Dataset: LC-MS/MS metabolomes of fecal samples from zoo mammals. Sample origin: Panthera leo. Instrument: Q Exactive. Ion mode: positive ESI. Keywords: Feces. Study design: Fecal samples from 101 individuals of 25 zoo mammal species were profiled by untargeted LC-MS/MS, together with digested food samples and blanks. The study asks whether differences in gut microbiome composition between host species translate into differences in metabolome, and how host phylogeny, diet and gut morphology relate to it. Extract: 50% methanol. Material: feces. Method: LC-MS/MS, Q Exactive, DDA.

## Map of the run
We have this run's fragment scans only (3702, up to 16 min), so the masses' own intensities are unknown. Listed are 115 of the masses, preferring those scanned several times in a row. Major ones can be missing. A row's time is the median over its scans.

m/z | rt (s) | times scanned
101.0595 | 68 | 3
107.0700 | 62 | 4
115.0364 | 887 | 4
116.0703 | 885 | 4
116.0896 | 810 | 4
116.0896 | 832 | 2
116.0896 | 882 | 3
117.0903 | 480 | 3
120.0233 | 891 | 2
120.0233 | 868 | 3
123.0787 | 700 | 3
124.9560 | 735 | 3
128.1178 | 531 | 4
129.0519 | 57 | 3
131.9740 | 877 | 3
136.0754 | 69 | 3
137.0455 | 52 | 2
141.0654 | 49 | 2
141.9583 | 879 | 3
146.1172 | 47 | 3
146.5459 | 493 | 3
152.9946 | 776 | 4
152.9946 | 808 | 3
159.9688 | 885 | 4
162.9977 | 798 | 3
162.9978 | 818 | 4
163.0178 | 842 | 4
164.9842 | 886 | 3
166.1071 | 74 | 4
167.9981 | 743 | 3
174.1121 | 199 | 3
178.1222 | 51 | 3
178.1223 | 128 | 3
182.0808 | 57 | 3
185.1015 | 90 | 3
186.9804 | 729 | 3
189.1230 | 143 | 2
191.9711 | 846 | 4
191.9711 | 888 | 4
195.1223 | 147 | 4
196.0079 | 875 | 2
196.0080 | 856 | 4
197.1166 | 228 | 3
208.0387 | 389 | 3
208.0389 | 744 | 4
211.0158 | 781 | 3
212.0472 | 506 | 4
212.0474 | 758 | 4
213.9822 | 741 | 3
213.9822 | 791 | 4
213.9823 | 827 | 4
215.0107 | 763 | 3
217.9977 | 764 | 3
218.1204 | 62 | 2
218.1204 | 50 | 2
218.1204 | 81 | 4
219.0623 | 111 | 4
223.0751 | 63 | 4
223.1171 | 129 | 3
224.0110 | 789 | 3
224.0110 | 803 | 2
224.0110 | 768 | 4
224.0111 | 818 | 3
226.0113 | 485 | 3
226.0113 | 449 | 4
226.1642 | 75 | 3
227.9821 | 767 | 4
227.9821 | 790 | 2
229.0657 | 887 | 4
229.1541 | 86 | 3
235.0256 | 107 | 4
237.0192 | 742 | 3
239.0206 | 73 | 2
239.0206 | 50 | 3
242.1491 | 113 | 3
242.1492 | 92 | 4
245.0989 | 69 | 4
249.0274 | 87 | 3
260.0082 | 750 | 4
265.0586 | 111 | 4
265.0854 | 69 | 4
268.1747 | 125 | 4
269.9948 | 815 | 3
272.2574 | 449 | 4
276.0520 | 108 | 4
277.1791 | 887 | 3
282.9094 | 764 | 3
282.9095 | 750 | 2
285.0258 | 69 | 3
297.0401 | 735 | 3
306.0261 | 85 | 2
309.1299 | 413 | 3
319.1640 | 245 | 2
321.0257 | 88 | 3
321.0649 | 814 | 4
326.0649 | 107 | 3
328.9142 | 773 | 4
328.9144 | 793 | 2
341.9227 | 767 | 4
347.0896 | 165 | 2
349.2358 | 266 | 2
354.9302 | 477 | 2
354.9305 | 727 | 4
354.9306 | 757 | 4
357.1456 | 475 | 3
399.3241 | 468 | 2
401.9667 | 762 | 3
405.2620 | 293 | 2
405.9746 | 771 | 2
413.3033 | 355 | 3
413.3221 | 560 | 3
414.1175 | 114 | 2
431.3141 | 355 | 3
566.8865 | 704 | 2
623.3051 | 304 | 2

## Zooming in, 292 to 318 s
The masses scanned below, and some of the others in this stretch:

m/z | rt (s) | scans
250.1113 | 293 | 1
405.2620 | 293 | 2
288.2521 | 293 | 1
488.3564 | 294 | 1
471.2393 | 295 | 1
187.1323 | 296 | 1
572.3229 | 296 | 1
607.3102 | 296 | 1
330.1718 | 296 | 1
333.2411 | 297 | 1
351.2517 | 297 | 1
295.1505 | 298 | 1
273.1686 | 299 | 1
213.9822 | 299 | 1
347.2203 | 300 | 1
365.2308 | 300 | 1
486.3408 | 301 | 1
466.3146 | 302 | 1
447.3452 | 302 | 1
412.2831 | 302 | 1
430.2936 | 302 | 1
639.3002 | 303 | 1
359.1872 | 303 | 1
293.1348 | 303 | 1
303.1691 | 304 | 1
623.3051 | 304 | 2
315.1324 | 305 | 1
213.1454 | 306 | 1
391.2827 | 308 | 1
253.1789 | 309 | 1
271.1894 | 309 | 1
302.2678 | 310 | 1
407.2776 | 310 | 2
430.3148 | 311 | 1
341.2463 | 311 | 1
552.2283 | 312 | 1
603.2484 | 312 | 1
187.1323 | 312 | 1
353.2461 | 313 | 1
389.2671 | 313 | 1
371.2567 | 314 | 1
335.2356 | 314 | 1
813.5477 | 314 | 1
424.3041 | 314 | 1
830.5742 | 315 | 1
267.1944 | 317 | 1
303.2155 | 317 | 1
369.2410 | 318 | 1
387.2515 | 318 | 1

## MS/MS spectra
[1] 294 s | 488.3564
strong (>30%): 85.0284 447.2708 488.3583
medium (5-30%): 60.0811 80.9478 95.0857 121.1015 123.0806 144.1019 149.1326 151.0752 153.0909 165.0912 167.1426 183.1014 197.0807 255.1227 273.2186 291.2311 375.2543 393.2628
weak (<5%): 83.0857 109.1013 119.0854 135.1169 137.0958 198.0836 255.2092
Fragments with one fitting formula: 167.1426 C11H19O+, 165.0912 C10H13O2+, 149.1326 C11H17+, 144.1019 C7H14NO2+, 137.0958 C9H13O+, 135.1169 C10H15+, 123.0806 C8H11O+, 121.1015 C9H13+, 119.0854 C9H11+, 109.1013 C8H13+, 95.0857 C7H11+, 85.0284 C4H5O2+, 83.0857 C6H11+, 60.0811 C3H10N+. Often a marker: 85.0284 (the acylcarnitine marker); isomers are possible.

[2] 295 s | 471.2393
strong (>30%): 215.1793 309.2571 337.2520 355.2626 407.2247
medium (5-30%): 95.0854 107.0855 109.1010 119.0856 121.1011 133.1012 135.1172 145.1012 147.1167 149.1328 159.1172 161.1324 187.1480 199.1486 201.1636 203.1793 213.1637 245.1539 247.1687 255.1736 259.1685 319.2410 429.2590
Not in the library, but it fragments like 12-Ketolithocholic acid (CC(CCC(=O)O)C1CCC2C3CCC4CC(O)CCC4(C)C3CC(=O)C12C) offset by +79.9568 = +O3S. Likely C24H38O7S, observed as [M+H]+. The scaffold is a hypothesis.
Peak assignments:
  m/z 95.0854 C7H11+
  m/z 107.0855 C8H11+
  m/z 109.1010 C8H13+
  m/z 119.0856 C9H11+
  m/z 121.1011 C9H13+
  m/z 133.1012 C10H13+
  m/z 135.1172 C10H15+
  m/z 145.1012 C11H13+
  m/z 147.1167 C11H15+
  m/z 149.1328 C11H17+
  m/z 159.1172 C12H15+
  m/z 161.1324 C12H17+
  m/z 187.1480 C14H19+
  m/z 199.1486 C15H19+
  m/z 201.1636 C15H21+
  m/z 213.1637 C16H21+
  m/z 215.1793 C16H23+
  m/z 245.1539 C16H21O2+
  m/z 255.1736 C18H23O+
  m/z 259.1685 C17H23O2+
  m/z 309.2571 C23H33+
  m/z 407.2247 C23H35O4S+ (loss of CH2O2 + H2O)

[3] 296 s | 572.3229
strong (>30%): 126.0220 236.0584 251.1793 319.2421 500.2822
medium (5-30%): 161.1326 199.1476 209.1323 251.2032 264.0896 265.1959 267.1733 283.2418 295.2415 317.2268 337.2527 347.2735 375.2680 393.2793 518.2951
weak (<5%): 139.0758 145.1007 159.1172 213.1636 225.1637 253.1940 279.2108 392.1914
Level 3: related to the [M+H]+ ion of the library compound, CC(CCC(O)C(C)C(=O)NCCS(=O)(=O)O)C1CCC2C3C(O)CC4CC(O)CCC4(C)C3CC(O)C12C, with -H2 (-2.0157 Da). That gives C29H49NO8S ([M+H]+). The link is tentative.
Peak assignments:
  m/z 126.0220 C2H8NO3S+
  m/z 145.1007 C11H13+
  m/z 159.1172 C12H15+
  m/z 161.1326 C12H17+
  m/z 199.1476 C15H19+
  m/z 209.1323 C16H17+
  m/z 213.1636 C16H21+
  m/z 225.1637 C17H21+
  m/z 236.0584 C8H14NO5S+
  m/z 251.1793 C19H23+
  m/z 264.0896 C10H18NO5S+
  m/z 265.1959 C20H25+
  m/z 267.1733 C19H23O+
  m/z 279.2108 C21H27+
  m/z 295.2415 C22H31+
  m/z 347.2735 C26H35+
  m/z 375.2680 C27H35O+
  m/z 393.2793 C27H37O2+
  m/z 500.2822 C29H42NO4S+
  m/z 518.2951 C29H44NO5S+ (loss of 3 H2O)

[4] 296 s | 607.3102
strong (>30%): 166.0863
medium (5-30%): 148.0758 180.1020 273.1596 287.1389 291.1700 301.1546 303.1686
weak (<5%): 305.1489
Composition C33H43N4O7+; not identified further. Class: Tetrapyrroles and derivatives.
Peak assignments:
  m/z 148.0758 C9H10NO+
  m/z 166.0863 C9H12NO2+
  m/z 180.1020 C10H14NO2+
  m/z 273.1596 C16H21N2O2+
  m/z 287.1389 C16H19N2O3+
  m/z 291.1700 C16H23N2O3+
  m/z 301.1546 C17H21N2O3+
  m/z 305.1489 C16H21N2O4+

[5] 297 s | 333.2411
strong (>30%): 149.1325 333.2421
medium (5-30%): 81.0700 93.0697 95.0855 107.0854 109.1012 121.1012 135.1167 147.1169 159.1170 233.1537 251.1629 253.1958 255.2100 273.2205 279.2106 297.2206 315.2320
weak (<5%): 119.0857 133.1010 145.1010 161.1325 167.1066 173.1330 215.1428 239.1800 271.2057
Composition C21H33O3+; not identified further.
Peak assignments:
  m/z 81.0700 C6H9+
  m/z 93.0697 C7H9+
  m/z 95.0855 C7H11+
  m/z 107.0854 C8H11+
  m/z 109.1012 C8H13+
  m/z 119.0857 C9H11+
  m/z 121.1012 C9H13+
  m/z 133.1010 C10H13+
  m/z 135.1167 C10H15+
  m/z 145.1010 C11H13+
  m/z 147.1169 C11H15+
  m/z 149.1325 C11H17+
  m/z 159.1170 C12H15+
  m/z 161.1325 C12H17+
  m/z 167.1066 C10H15O2+
  m/z 173.1330 C13H17+
  m/z 215.1428 C15H19O+
  m/z 233.1537 C15H21O2+
  m/z 239.1800 C18H23+
  m/z 253.1958 C19H25+
  m/z 255.2100 C19H27+ (loss of C2H6O3)
  m/z 271.2057 C19H27O+ (loss of C2H6O2)
  m/z 273.2205 C19H29O+ (loss of C2H4O2)
  m/z 279.2106 C21H27+ (loss of 3 H2O)
  m/z 297.2206 C21H29O+ (loss of 2 H2O)
  m/z 315.2320 C21H31O2+ (loss of H2O)
  m/z 333.2421 C21H33O3+ precursor

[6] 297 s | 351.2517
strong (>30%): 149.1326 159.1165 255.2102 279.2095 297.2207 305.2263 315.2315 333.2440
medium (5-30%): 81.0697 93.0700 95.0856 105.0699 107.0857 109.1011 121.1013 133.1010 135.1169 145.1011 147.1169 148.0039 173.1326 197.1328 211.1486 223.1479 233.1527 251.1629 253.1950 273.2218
Likely formula C21H34O4 ([M+H]+, ion C21H35O4+).
Candidates for C21H34O4 [M+H]+, with the chance of each:
  Tetrahydrocorticosterone, CC12CC(O)C3C(CCC4CC(O)CCC43C)C1CCC2C(=O)CO: 0.23
  Pregnanetriolone, CC(O)C1(O)CCC2C3CCC4CC(O)CCC4(C)C3C(=O)CC21C: 0.13
  3,16,17-trihydroxy-17-acetyl-androstane, CC(=O)C1(O)C(O)CC2C3CCC4CC(O)CCC4(C)C3CCC21C: 0.04
  Tetrahydrodeoxycortisol, CC12CCC(O)CC1CCC1C2CCC2(C)C1CCC2(O)C(=O)CO: 0.03
  none of these: 0.57
Peak assignments:
  m/z 81.0697 C6H9+
  m/z 93.0700 C7H9+
  m/z 95.0856 C7H11+
  m/z 105.0699 C8H9+
  m/z 107.0857 C8H11+
  m/z 109.1011 C8H13+
  m/z 121.1013 C9H13+
  m/z 133.1010 C10H13+
  m/z 135.1169 C10H15+
  m/z 145.1011 C11H13+
  m/z 147.1169 C11H15+
  m/z 149.1326 C11H17+
  m/z 159.1165 C12H15+
  m/z 173.1326 C13H17+
  m/z 233.1527 C15H21O2+
  m/z 253.1950 C19H25+
  m/z 255.2102 C19H27+
  m/z 273.2218 C19H29O+ (loss of C2H6O3)
  m/z 297.2207 C21H29O+ (loss of 3 H2O)
  m/z 315.2315 C21H31O2+ (loss of 2 H2O)

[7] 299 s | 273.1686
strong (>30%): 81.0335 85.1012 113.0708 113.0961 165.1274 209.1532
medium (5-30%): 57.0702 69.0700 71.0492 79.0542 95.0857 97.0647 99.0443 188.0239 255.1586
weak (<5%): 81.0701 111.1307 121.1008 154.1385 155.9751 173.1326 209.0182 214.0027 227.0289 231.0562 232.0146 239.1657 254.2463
Likely formula C14H24O5 ([M+H]+, ion C14H25O5+).
Peak assignments:
  m/z 57.0702 C4H9+
  m/z 69.0700 C5H9+
  m/z 71.0492 C4H7O+
  m/z 79.0542 C6H7+
  m/z 81.0335 C5H5O+
  m/z 81.0701 C6H9+
  m/z 85.1012 C6H13+
  m/z 95.0857 C7H11+
  m/z 97.0647 C6H9O+
  m/z 99.0443 C5H7O2+
  m/z 113.0961 C7H13O+
  m/z 165.1274 C11H17O+
  m/z 209.1532 C13H21O2+ (loss of CH2O2 + H2O)
  m/z 255.1586 C14H23O4+ (loss of H2O)

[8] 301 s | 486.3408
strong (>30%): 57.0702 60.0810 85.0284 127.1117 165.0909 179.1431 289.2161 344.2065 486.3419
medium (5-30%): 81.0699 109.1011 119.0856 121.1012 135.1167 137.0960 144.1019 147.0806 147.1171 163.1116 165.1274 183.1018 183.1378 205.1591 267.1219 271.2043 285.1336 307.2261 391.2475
Likely formula C26H47NO7 ([M+H]+, ion C26H48NO7+). Class: Fatty Acyls.
Peak assignments:
  m/z 57.0702 C4H9+
  m/z 60.0810 C3H10N+
  m/z 81.0699 C6H9+
  m/z 85.0284 C4H5O2+
  m/z 109.1011 C8H13+
  m/z 119.0856 C9H11+
  m/z 121.1012 C9H13+
  m/z 127.1117 C8H15O+
  m/z 135.1167 C10H15+
  m/z 137.0960 C9H13O+
  m/z 144.1019 C7H14NO2+
  m/z 147.0806 C10H11O+
  m/z 147.1171 C11H15+
  m/z 163.1116 C11H15O+
  m/z 165.0909 C10H13O2+
  m/z 165.1274 C11H17O+
  m/z 179.1431 C12H19O+
  m/z 183.1018 C10H15O3+
  m/z 183.1378 C11H19O2+
  m/z 205.1591 C14H21O+
  m/z 267.1219 C14H19O5+
  m/z 285.1336 C14H21O6+
  m/z 307.2261 C19H31O3+
  m/z 344.2065 C17H30NO6+
  m/z 391.2475 C23H35O5+
  m/z 486.3419 C26H48NO7+ precursor

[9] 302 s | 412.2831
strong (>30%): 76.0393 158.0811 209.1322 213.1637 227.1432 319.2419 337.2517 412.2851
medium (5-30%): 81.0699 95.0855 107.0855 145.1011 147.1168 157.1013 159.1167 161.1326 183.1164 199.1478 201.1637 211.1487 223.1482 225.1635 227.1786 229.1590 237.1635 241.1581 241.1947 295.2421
Composition C26H38NO3+; not identified further. Possibly formed in the source.
Peak assignments:
  m/z 76.0393 C2H6NO2+
  m/z 81.0699 C6H9+
  m/z 95.0855 C7H11+
  m/z 107.0855 C8H11+
  m/z 145.1011 C11H13+
  m/z 147.1168 C11H15+
  m/z 157.1013 C12H13+
  m/z 158.0811 C7H12NO3+
  m/z 159.1167 C12H15+
  m/z 161.1326 C12H17+
  m/z 183.1164 C14H15+
  m/z 199.1478 C15H19+
  m/z 201.1637 C15H21+
  m/z 209.1322 C16H17+
  m/z 211.1487 C16H19+
  m/z 213.1637 C16H21+
  m/z 223.1482 C17H19+
  m/z 225.1635 C17H21+
  m/z 227.1432 C16H19O+
  m/z 227.1786 C17H23+
  m/z 229.1590 C16H21O+
  m/z 237.1635 C18H21+
  m/z 241.1581 C17H21O+
  m/z 241.1947 C18H25+
  m/z 295.2421 C22H31+
  m/z 319.2419 C24H31+ (loss of C2H7NO3)
  m/z 337.2517 C24H33O+ (loss of C2H5NO2)
  m/z 412.2851 C26H38NO3+ precursor

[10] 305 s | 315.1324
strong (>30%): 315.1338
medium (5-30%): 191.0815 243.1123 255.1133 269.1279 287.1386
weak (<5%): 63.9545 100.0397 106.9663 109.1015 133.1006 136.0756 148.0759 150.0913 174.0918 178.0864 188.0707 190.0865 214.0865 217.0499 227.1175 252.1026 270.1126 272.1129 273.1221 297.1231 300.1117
Likely formula C17H18N2O4 ([M+H]+, ion C17H19N2O4+).
Peak assignments:
  m/z 100.0397 C4H6NO2+
  m/z 109.1015 C8H13+
  m/z 133.1006 C10H13+
  m/z 136.0756 C8H10NO+
  m/z 148.0759 C9H10NO+
  m/z 150.0913 C9H12NO+
  m/z 174.0918 C11H12NO+
  m/z 178.0864 C10H12NO2+
  m/z 188.0707 C11H10NO2+
  m/z 190.0865 C11H12NO2+
  m/z 191.0815 C10H11N2O2+
  m/z 214.0865 C13H12NO2+
  m/z 217.0499 C12H9O4+ (loss of C5H10N2)
  m/z 227.1175 C14H15N2O+ (loss of C3H4O3)
  m/z 243.1123 C14H15N2O2+ (loss of C3H4O2)
  m/z 252.1026 C16H14NO2+ (loss of CH5NO2)
  m/z 255.1133 C15H15N2O2+ (loss of C2H4O2)
  m/z 269.1279 C16H17N2O2+ (loss of CH2O2)
  m/z 270.1126 C16H16NO3+ (loss of CH3NO)
  m/z 287.1386 C16H19N2O3+ (loss of CO)
  m/z 297.1231 C17H17N2O3+ (loss of H2O)
  m/z 315.1338 C17H19N2O4+ precursor

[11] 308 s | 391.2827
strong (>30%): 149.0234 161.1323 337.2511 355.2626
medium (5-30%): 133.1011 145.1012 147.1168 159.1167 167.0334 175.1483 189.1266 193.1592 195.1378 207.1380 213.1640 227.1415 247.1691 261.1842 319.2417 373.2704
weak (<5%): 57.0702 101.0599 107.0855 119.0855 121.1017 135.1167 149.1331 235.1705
Composition C24H39O4+; not identified further.
Peak assignments:
  m/z 57.0702 C4H9+
  m/z 101.0599 C5H9O2+
  m/z 107.0855 C8H11+
  m/z 119.0855 C9H11+
  m/z 121.1017 C9H13+
  m/z 133.1011 C10H13+
  m/z 135.1167 C10H15+
  m/z 145.1012 C11H13+
  m/z 147.1168 C11H15+
  m/z 149.0234 C8H5O3+
  m/z 149.1331 C11H17+
  m/z 159.1167 C12H15+
  m/z 161.1323 C12H17+
  m/z 167.0334 C8H7O4+
  m/z 175.1483 C13H19+
  m/z 189.1266 C13H17O+
  m/z 193.1592 C13H21O+
  m/z 195.1378 C12H19O2+
  m/z 207.1380 C13H19O2+
  m/z 213.1640 C16H21+
  m/z 247.1691 C16H23O2+
  m/z 261.1842 C17H25O2+
  m/z 319.2417 C24H31+
  m/z 355.2626 C24H35O2+ (loss of 2 H2O)

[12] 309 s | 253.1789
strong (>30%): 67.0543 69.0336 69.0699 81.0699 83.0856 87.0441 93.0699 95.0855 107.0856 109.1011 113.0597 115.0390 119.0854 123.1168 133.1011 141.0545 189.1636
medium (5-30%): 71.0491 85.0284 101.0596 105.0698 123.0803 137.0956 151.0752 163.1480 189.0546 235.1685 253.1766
Composition C15H25O3+; not identified further.
Peak assignments:
  m/z 67.0543 C5H7+
  m/z 69.0336 C4H5O+
  m/z 69.0699 C5H9+
  m/z 71.0491 C4H7O+
  m/z 81.0699 C6H9+
  m/z 83.0856 C6H11+
  m/z 85.0284 C4H5O2+
  m/z 87.0441 C4H7O2+
  m/z 93.0699 C7H9+
  m/z 95.0855 C7H11+
  m/z 101.0596 C5H9O2+
  m/z 105.0698 C8H9+
  m/z 107.0856 C8H11+
  m/z 109.1011 C8H13+
  m/z 113.0597 C6H9O2+
  m/z 115.0390 C5H7O3+
  m/z 119.0854 C9H11+
  m/z 123.0803 C8H11O+
  m/z 123.1168 C9H15+
  m/z 133.1011 C10H13+
  m/z 137.0956 C9H13O+
  m/z 141.0545 C7H9O3+
  m/z 151.0752 C9H11O2+
  m/z 163.1480 C12H19+ (loss of C3H6O3)
  m/z 189.1636 C14H21+ (loss of CH2O2 + H2O)
  m/z 235.1685 C15H23O2+ (loss of H2O)

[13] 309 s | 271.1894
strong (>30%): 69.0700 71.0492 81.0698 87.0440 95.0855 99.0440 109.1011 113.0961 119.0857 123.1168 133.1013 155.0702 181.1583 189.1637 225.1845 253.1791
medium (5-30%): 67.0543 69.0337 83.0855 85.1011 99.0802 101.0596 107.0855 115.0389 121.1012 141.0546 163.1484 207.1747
Composition C15H27O4+; not identified further.
Peak assignments:
  m/z 67.0543 C5H7+
  m/z 69.0337 C4H5O+
  m/z 69.0700 C5H9+
  m/z 71.0492 C4H7O+
  m/z 81.0698 C6H9+
  m/z 83.0855 C6H11+
  m/z 85.1011 C6H13+
  m/z 87.0440 C4H7O2+
  m/z 95.0855 C7H11+
  m/z 99.0440 C5H7O2+
  m/z 99.0802 C6H11O+
  m/z 101.0596 C5H9O2+
  m/z 107.0855 C8H11+
  m/z 109.1011 C8H13+
  m/z 113.0961 C7H13O+
  m/z 115.0389 C5H7O3+
  m/z 119.0857 C9H11+
  m/z 121.1012 C9H13+
  m/z 123.1168 C9H15+
  m/z 133.1013 C10H13+
  m/z 141.0546 C7H9O3+
  m/z 155.0702 C8H11O3+
  m/z 163.1484 C12H19+
  m/z 181.1583 C12H21O+ (loss of C3H6O3)
  m/z 189.1637 C14H21+
  m/z 207.1747 C14H23O+ (loss of CH2O2 + H2O)
  m/z 225.1845 C14H25O2+ (loss of CH2O2)
  m/z 253.1791 C15H25O3+ (loss of H2O)

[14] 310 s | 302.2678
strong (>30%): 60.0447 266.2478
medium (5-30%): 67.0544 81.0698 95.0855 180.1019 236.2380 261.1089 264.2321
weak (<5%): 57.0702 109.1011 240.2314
Likely formula C17H35NO3 ([M+H]+, ion C17H36NO3+).
Candidates for C17H35NO3 [M+H]+, with the chance of each:
  2-dodecyl-5-(hydroxymethyl)pyrrolidine-3,4-diol, CCCCCCCCCCCCC1NC(CO)C(O)C1O: 0.08
  CCC(O)CCCCCCCCC1CCC(O)C(CO)N1 (in silico): 0.07
  2-(hydroxymethyl)-6-undecylpiperidine-3,4-diol, CCCCCCCCCCCC1CC(O)C(O)C(CO)N1: 0.04
  none of these: 0.81
Peak assignments:
  m/z 60.0447 C2H6NO+
  m/z 67.0544 C5H7+
  m/z 81.0698 C6H9+
  m/z 95.0855 C7H11+
  m/z 236.2380 C16H30N+
  m/z 266.2478 C17H32NO+ (loss of 2 H2O)

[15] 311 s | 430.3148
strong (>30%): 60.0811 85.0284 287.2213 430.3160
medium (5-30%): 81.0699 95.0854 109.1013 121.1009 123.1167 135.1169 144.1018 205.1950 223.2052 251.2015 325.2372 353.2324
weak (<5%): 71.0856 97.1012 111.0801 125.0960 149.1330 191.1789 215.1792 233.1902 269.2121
CAR 16:1;O2, C23H43NO6, [M+H]+; acylcarnitine by its class-specific fragments.
Peak assignments:
  m/z 60.0811 C3H10N+
  m/z 81.0699 C6H9+
  m/z 85.0284 C4H5O2+
  m/z 95.0854 C7H11+
  m/z 97.1012 C7H13+
  m/z 109.1013 C8H13+
  m/z 121.1009 C9H13+
  m/z 123.1167 C9H15+
  m/z 135.1169 C10H15+
  m/z 144.1018 C7H14NO2+
  m/z 205.1950 C15H25+
  m/z 215.1792 C16H23+
  m/z 223.2052 C15H27O+
  m/z 251.2015 C16H27O2+
  m/z 287.2213 C16H31O4+
  m/z 325.2372 C19H33O4+
  m/z 353.2324 C20H33O5+
  m/z 430.3160 C23H44NO6+ precursor

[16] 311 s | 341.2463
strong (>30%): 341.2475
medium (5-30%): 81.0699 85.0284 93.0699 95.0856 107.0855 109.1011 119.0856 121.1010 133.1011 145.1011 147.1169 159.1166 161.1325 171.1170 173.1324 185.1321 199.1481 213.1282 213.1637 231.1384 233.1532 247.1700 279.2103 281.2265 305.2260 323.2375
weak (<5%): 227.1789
Composition C23H33O2+; not identified further. Class: Steroids and steroid derivatives.
Peak assignments:
  m/z 81.0699 C6H9+
  m/z 85.0284 C4H5O2+
  m/z 93.0699 C7H9+
  m/z 95.0856 C7H11+
  m/z 107.0855 C8H11+
  m/z 109.1011 C8H13+
  m/z 119.0856 C9H11+
  m/z 121.1010 C9H13+
  m/z 133.1011 C10H13+
  m/z 145.1011 C11H13+
  m/z 147.1169 C11H15+
  m/z 159.1166 C12H15+
  m/z 161.1325 C12H17+
  m/z 171.1170 C13H15+
  m/z 173.1324 C13H17+
  m/z 185.1321 C14H17+
  m/z 199.1481 C15H19+
  m/z 213.1282 C15H17O+
  m/z 213.1637 C16H21+
  m/z 227.1789 C17H23+
  m/z 231.1384 C15H19O2+
  m/z 233.1532 C15H21O2+
  m/z 247.1700 C16H23O2+ (loss of C7H10)
  m/z 279.2103 C21H27+ (loss of C2H6O2)
  m/z 281.2265 C21H29+ (loss of C2H4O2)
  m/z 305.2260 C23H29+ (loss of 2 H2O)
  m/z 323.2375 C23H31O+ (loss of H2O)
  m/z 341.2475 C23H33O2+ precursor

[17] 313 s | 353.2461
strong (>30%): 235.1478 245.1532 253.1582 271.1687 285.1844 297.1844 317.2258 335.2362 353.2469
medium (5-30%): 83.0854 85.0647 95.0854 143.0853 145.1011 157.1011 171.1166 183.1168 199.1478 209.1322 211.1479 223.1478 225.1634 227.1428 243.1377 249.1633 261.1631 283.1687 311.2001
Composition C24H33O2+; not identified further.
Peak assignments:
  m/z 83.0854 C6H11+
  m/z 85.0647 C5H9O+
  m/z 95.0854 C7H11+
  m/z 143.0853 C11H11+
  m/z 145.1011 C11H13+
  m/z 157.1011 C12H13+
  m/z 171.1166 C13H15+
  m/z 183.1168 C14H15+
  m/z 199.1478 C15H19+
  m/z 209.1322 C16H17+
  m/z 211.1479 C16H19+
  m/z 223.1478 C17H19+
  m/z 225.1634 C17H21+
  m/z 227.1428 C16H19O+
  m/z 235.1478 C18H19+
  m/z 243.1377 C16H19O2+
  m/z 245.1532 C16H21O2+
  m/z 249.1633 C19H21+
  m/z 253.1582 C18H21O+
  m/z 271.1687 C18H23O2+ (loss of C6H10)
  m/z 283.1687 C19H23O2+ (loss of C5H10)
  m/z 285.1844 C19H25O2+ (loss of C5H8)
  m/z 297.1844 C20H25O2+ (loss of C4H8)
  m/z 311.2001 C21H27O2+ (loss of C3H6)
  m/z 317.2258 C24H29+ (loss of 2 H2O)
  m/z 335.2362 C24H31O+ (loss of H2O)
  m/z 353.2469 C24H33O2+ precursor

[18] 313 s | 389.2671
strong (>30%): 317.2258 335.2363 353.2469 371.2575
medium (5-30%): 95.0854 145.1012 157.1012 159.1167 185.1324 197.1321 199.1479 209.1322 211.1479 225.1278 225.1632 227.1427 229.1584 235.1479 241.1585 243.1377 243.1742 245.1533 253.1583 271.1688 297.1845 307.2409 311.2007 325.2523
Composition C24H37O4+; not identified further.
Peak assignments:
  m/z 95.0854 C7H11+
  m/z 145.1012 C11H13+
  m/z 157.1012 C12H13+
  m/z 159.1167 C12H15+
  m/z 185.1324 C14H17+
  m/z 197.1321 C15H17+
  m/z 199.1479 C15H19+
  m/z 209.1322 C16H17+
  m/z 211.1479 C16H19+
  m/z 225.1632 C17H21+
  m/z 227.1427 C16H19O+
  m/z 229.1584 C16H21O+
  m/z 241.1585 C17H21O+
  m/z 243.1377 C16H19O2+
  m/z 243.1742 C17H23O+
  m/z 245.1533 C16H21O2+
  m/z 271.1688 C18H23O2+
  m/z 307.2409 C23H31+
  m/z 311.2007 C21H27O2+
  m/z 317.2258 C24H29+
  m/z 325.2523 C23H33O+ (loss of CH2O2 + H2O)
  m/z 335.2363 C24H31O+ (loss of 3 H2O)
  m/z 353.2469 C24H33O2+ (loss of 2 H2O)
  m/z 371.2575 C24H35O3+ (loss of H2O)

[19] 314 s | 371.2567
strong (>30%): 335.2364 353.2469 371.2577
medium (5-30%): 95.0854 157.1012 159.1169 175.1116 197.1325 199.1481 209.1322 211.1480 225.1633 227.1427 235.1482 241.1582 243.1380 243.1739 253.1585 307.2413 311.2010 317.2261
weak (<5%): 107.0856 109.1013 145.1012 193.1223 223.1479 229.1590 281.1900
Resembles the [M+H-H2O]+ spectrum of 12-Ketolithocholic acid (CC(CCC(=O)O)C1CCC2C3CCC4CC(O)CCC4(C)C3CC(=O)C12C, m/z 373.2737); the precursor differs by -H2. Ion formula C24H35O3+. The link is tentative.
Peak assignments:
  m/z 95.0854 C7H11+
  m/z 107.0856 C8H11+
  m/z 109.1013 C8H13+
  m/z 145.1012 C11H13+
  m/z 157.1012 C12H13+
  m/z 159.1169 C12H15+
  m/z 193.1223 C12H17O2+
  m/z 197.1325 C15H17+
  m/z 199.1481 C15H19+
  m/z 209.1322 C16H17+
  m/z 211.1480 C16H19+
  m/z 223.1479 C17H19+
  m/z 225.1633 C17H21+
  m/z 227.1427 C16H19O+
  m/z 229.1590 C16H21O+
  m/z 241.1582 C17H21O+
  m/z 243.1739 C17H23O+
  m/z 253.1585 C18H21O+
  m/z 307.2413 C23H31+ (loss of CH2O2 + H2O)
  m/z 317.2261 C24H29+ (loss of 3 H2O)
  m/z 335.2364 C24H31O+ (loss of 2 H2O)
  m/z 353.2469 C24H33O2+ (loss of H2O)
  m/z 371.2577 C24H35O3+ precursor

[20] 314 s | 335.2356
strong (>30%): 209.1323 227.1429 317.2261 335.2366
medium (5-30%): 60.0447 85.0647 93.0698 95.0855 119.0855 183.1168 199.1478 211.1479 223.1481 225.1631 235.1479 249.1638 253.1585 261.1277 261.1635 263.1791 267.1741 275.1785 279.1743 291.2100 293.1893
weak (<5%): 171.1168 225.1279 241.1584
Ion formula probably C24H31O+.
Peak assignments:
  m/z 85.0647 C5H9O+
  m/z 93.0698 C7H9+
  m/z 95.0855 C7H11+
  m/z 119.0855 C9H11+
  m/z 171.1168 C13H15+
  m/z 183.1168 C14H15+
  m/z 199.1478 C15H19+
  m/z 209.1323 C16H17+
  m/z 211.1479 C16H19+
  m/z 223.1481 C17H19+
  m/z 225.1279 C16H17O+
  m/z 225.1631 C17H21+
  m/z 227.1429 C16H19O+
  m/z 235.1479 C18H19+
  m/z 241.1584 C17H21O+ (loss of C7H10)
  m/z 249.1638 C19H21+ (loss of C5H10O)
  m/z 253.1585 C18H21O+ (loss of C6H10)
  m/z 261.1635 C20H21+ (loss of C4H10O)
  m/z 263.1791 C20H23+ (loss of C4H8O)
  m/z 267.1741 C19H23O+ (loss of C5H8)
  m/z 275.1785 C21H23+ (loss of C3H8O)
  m/z 279.1743 C20H23O+ (loss of C4H8)
  m/z 291.2100 C22H27+ (loss of C2H4O)
  m/z 293.1893 C21H25O+ (loss of C3H6)
  m/z 317.2261 C24H29+ (loss of H2O)
  m/z 335.2366 C24H31O+ precursor

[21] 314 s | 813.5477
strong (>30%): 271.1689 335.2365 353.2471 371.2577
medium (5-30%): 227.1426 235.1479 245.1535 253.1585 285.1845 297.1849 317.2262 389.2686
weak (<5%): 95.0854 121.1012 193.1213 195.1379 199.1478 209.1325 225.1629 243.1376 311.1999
Composition C48H77O10+; not identified further.
Peak assignments:
  m/z 227.1426 C16H19O+
  m/z 235.1479 C18H19+
  m/z 245.1535 C16H21O2+
  m/z 253.1585 C18H21O+
  m/z 271.1689 C18H23O2+
  m/z 285.1845 C19H25O2+
  m/z 297.1849 C20H25O2+
  m/z 311.1999 C21H27O2+
  m/z 317.2262 C24H29+
  m/z 335.2365 C24H31O+
  m/z 353.2471 C24H33O2+
  m/z 371.2577 C24H35O3+
  m/z 389.2686 C24H37O4+

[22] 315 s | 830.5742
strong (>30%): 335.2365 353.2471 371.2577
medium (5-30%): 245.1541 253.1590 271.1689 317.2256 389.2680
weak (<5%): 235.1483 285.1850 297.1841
[2M+NH4]+ of C24H38O5; a weak lead is 3-Dehydrocholic acid, CC(CCC(=O)O)C1CCC2C3C(O)CC4CC(=O)CCC4(C)C3CC(O)C12C or something close to it. Another ion of the same compound would help confirm this.
Peak assignments:
  m/z 245.1541 C16H21O2+
  m/z 253.1590 C18H21O+
  m/z 271.1689 C18H23O2+
  m/z 317.2256 C24H29+
  m/z 335.2365 C24H31O+
  m/z 353.2471 C24H33O2+
  m/z 371.2577 C24H35O3+
  m/z 389.2680 C24H37O4+

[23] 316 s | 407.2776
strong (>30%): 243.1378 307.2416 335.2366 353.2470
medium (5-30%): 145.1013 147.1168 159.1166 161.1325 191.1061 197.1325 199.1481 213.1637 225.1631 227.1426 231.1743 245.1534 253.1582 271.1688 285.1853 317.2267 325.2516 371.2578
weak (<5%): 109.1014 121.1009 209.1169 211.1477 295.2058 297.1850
Appears at about the same time as scan 22, and the two masses fit one molecule, C24H38O5, as [2M+NH4]+ there and [M+H]+ here. Going by this scan only: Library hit: 3-alpha-7-beta-12-keto; C24H38O5; [M+H]+; C12CCC(C(C)CCC(=O)O)C1(C)C(=O)CC1C2C(O)CC2CC(O)CCC21C. No standard was run, so an isomer is possible.
Peak assignments:
  m/z 109.1014 C8H13+
  m/z 121.1009 C9H13+
  m/z 145.1013 C11H13+
  m/z 147.1168 C11H15+
  m/z 159.1166 C12H15+
  m/z 161.1325 C12H17+
  m/z 191.1061 C12H15O2+
  m/z 197.1325 C15H17+
  m/z 199.1481 C15H19+
  m/z 209.1169 C12H17O3+
  m/z 211.1477 C16H19+
  m/z 213.1637 C16H21+
  m/z 231.1743 C16H23O+
  m/z 245.1534 C16H21O2+
  m/z 295.2058 C21H27O+
  m/z 307.2416 C23H31+
  m/z 317.2267 C24H29+
  m/z 325.2516 C23H33O+
  m/z 335.2366 C24H31O+
  m/z 353.2470 C24H33O2+ (loss of 3 H2O)
  m/z 371.2578 C24H35O3+ (loss of 2 H2O)

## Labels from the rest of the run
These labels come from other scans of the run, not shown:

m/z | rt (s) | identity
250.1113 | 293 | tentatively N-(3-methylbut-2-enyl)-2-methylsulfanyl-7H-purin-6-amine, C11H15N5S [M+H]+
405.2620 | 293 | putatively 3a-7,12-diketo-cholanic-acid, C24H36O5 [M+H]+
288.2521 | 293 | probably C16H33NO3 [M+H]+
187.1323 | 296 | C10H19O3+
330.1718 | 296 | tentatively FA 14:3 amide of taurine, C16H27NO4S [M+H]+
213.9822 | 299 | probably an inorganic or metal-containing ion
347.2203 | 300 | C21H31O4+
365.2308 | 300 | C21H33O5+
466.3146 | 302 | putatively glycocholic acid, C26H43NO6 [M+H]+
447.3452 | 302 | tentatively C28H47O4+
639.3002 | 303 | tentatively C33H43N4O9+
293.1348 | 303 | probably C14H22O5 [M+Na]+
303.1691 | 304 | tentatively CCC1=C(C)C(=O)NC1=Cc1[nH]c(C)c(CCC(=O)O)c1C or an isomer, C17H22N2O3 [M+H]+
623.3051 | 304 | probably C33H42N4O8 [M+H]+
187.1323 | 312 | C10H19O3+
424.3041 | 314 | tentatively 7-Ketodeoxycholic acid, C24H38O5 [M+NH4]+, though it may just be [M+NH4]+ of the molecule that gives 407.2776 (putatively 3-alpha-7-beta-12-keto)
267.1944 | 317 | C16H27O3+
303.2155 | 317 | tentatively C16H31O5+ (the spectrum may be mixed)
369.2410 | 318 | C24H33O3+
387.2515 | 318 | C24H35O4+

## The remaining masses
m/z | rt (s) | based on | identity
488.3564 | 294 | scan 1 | unknown
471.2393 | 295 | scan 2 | probably C24H38O7S [M+H]+
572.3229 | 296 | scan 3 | probably C29H49NO8S [M+H]+
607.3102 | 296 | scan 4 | C33H43N4O7+
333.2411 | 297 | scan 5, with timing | probably [M+H-H2O]+ of the molecule that gives 351.2517 (C21H34O4)
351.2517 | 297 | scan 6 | probably C21H34O4 [M+H]+
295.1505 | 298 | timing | probably [M+Na]+ of the molecule that gives 273.1686 (C14H24O5)
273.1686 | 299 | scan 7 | probably C14H24O5 [M+H]+
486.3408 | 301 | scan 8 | probably C26H47NO7 [M+H]+
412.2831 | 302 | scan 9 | C26H38NO3+
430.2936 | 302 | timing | probably [M+H-2H2O]+ of the molecule that gives 466.3146 (putatively glycocholic acid)
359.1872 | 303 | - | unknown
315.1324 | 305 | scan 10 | probably C17H18N2O4 [M+H]+
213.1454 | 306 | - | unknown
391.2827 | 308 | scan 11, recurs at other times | C24H39O4+ (perhaps background, or a peak's tail)
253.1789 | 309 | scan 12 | C15H25O3+
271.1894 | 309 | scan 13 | C15H27O4+
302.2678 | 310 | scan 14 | probably C17H35NO3 [M+H]+
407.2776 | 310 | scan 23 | putatively 3-alpha-7-beta-12-keto, C24H38O5 [M+H]+
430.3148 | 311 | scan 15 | CAR 16:1;O2, C23H43NO6 [M+H]+
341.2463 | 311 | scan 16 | C23H33O2+
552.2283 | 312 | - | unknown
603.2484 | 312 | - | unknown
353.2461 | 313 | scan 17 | C24H33O2+
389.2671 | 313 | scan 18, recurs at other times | C24H37O4+ (perhaps background, or a peak's tail)
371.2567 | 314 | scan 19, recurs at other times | C24H35O3+ (perhaps background, or a peak's tail)
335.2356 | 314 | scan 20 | tentatively C24H31O+
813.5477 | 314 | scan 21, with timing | probably [2M+H]+ of the molecule that gives 407.2776 (putatively 3-alpha-7-beta-12-keto)
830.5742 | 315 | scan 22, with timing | tentatively 3-Dehydrocholic acid or an isomer, C24H38O5 [2M+NH4]+, though it may just be [2M+NH4]+ of the molecule that gives 407.2776 (putatively 3-alpha-7-beta-12-keto)

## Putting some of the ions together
- At 297 s, 2 masses probably come from one molecule, C21H34O4: 351.2517 [M+H]+ and 333.2411 [M+H-H2O]+.
- At 299 s, 2 masses probably come from one molecule, C14H24O5: 273.1686 [M+H]+ and 295.1505 [M+Na]+.
- At 302 s, 2 masses probably come from one molecule, putatively glycocholic acid (C26H43NO6): 466.3146 [M+H]+ and 430.2936 [M+H-2H2O]+.
- At 310 s, 2 masses probably come from one molecule, putatively 3-alpha-7-beta-12-keto (C24H38O5): 407.2776 [M+H]+ and 813.5477 [2M+H]+.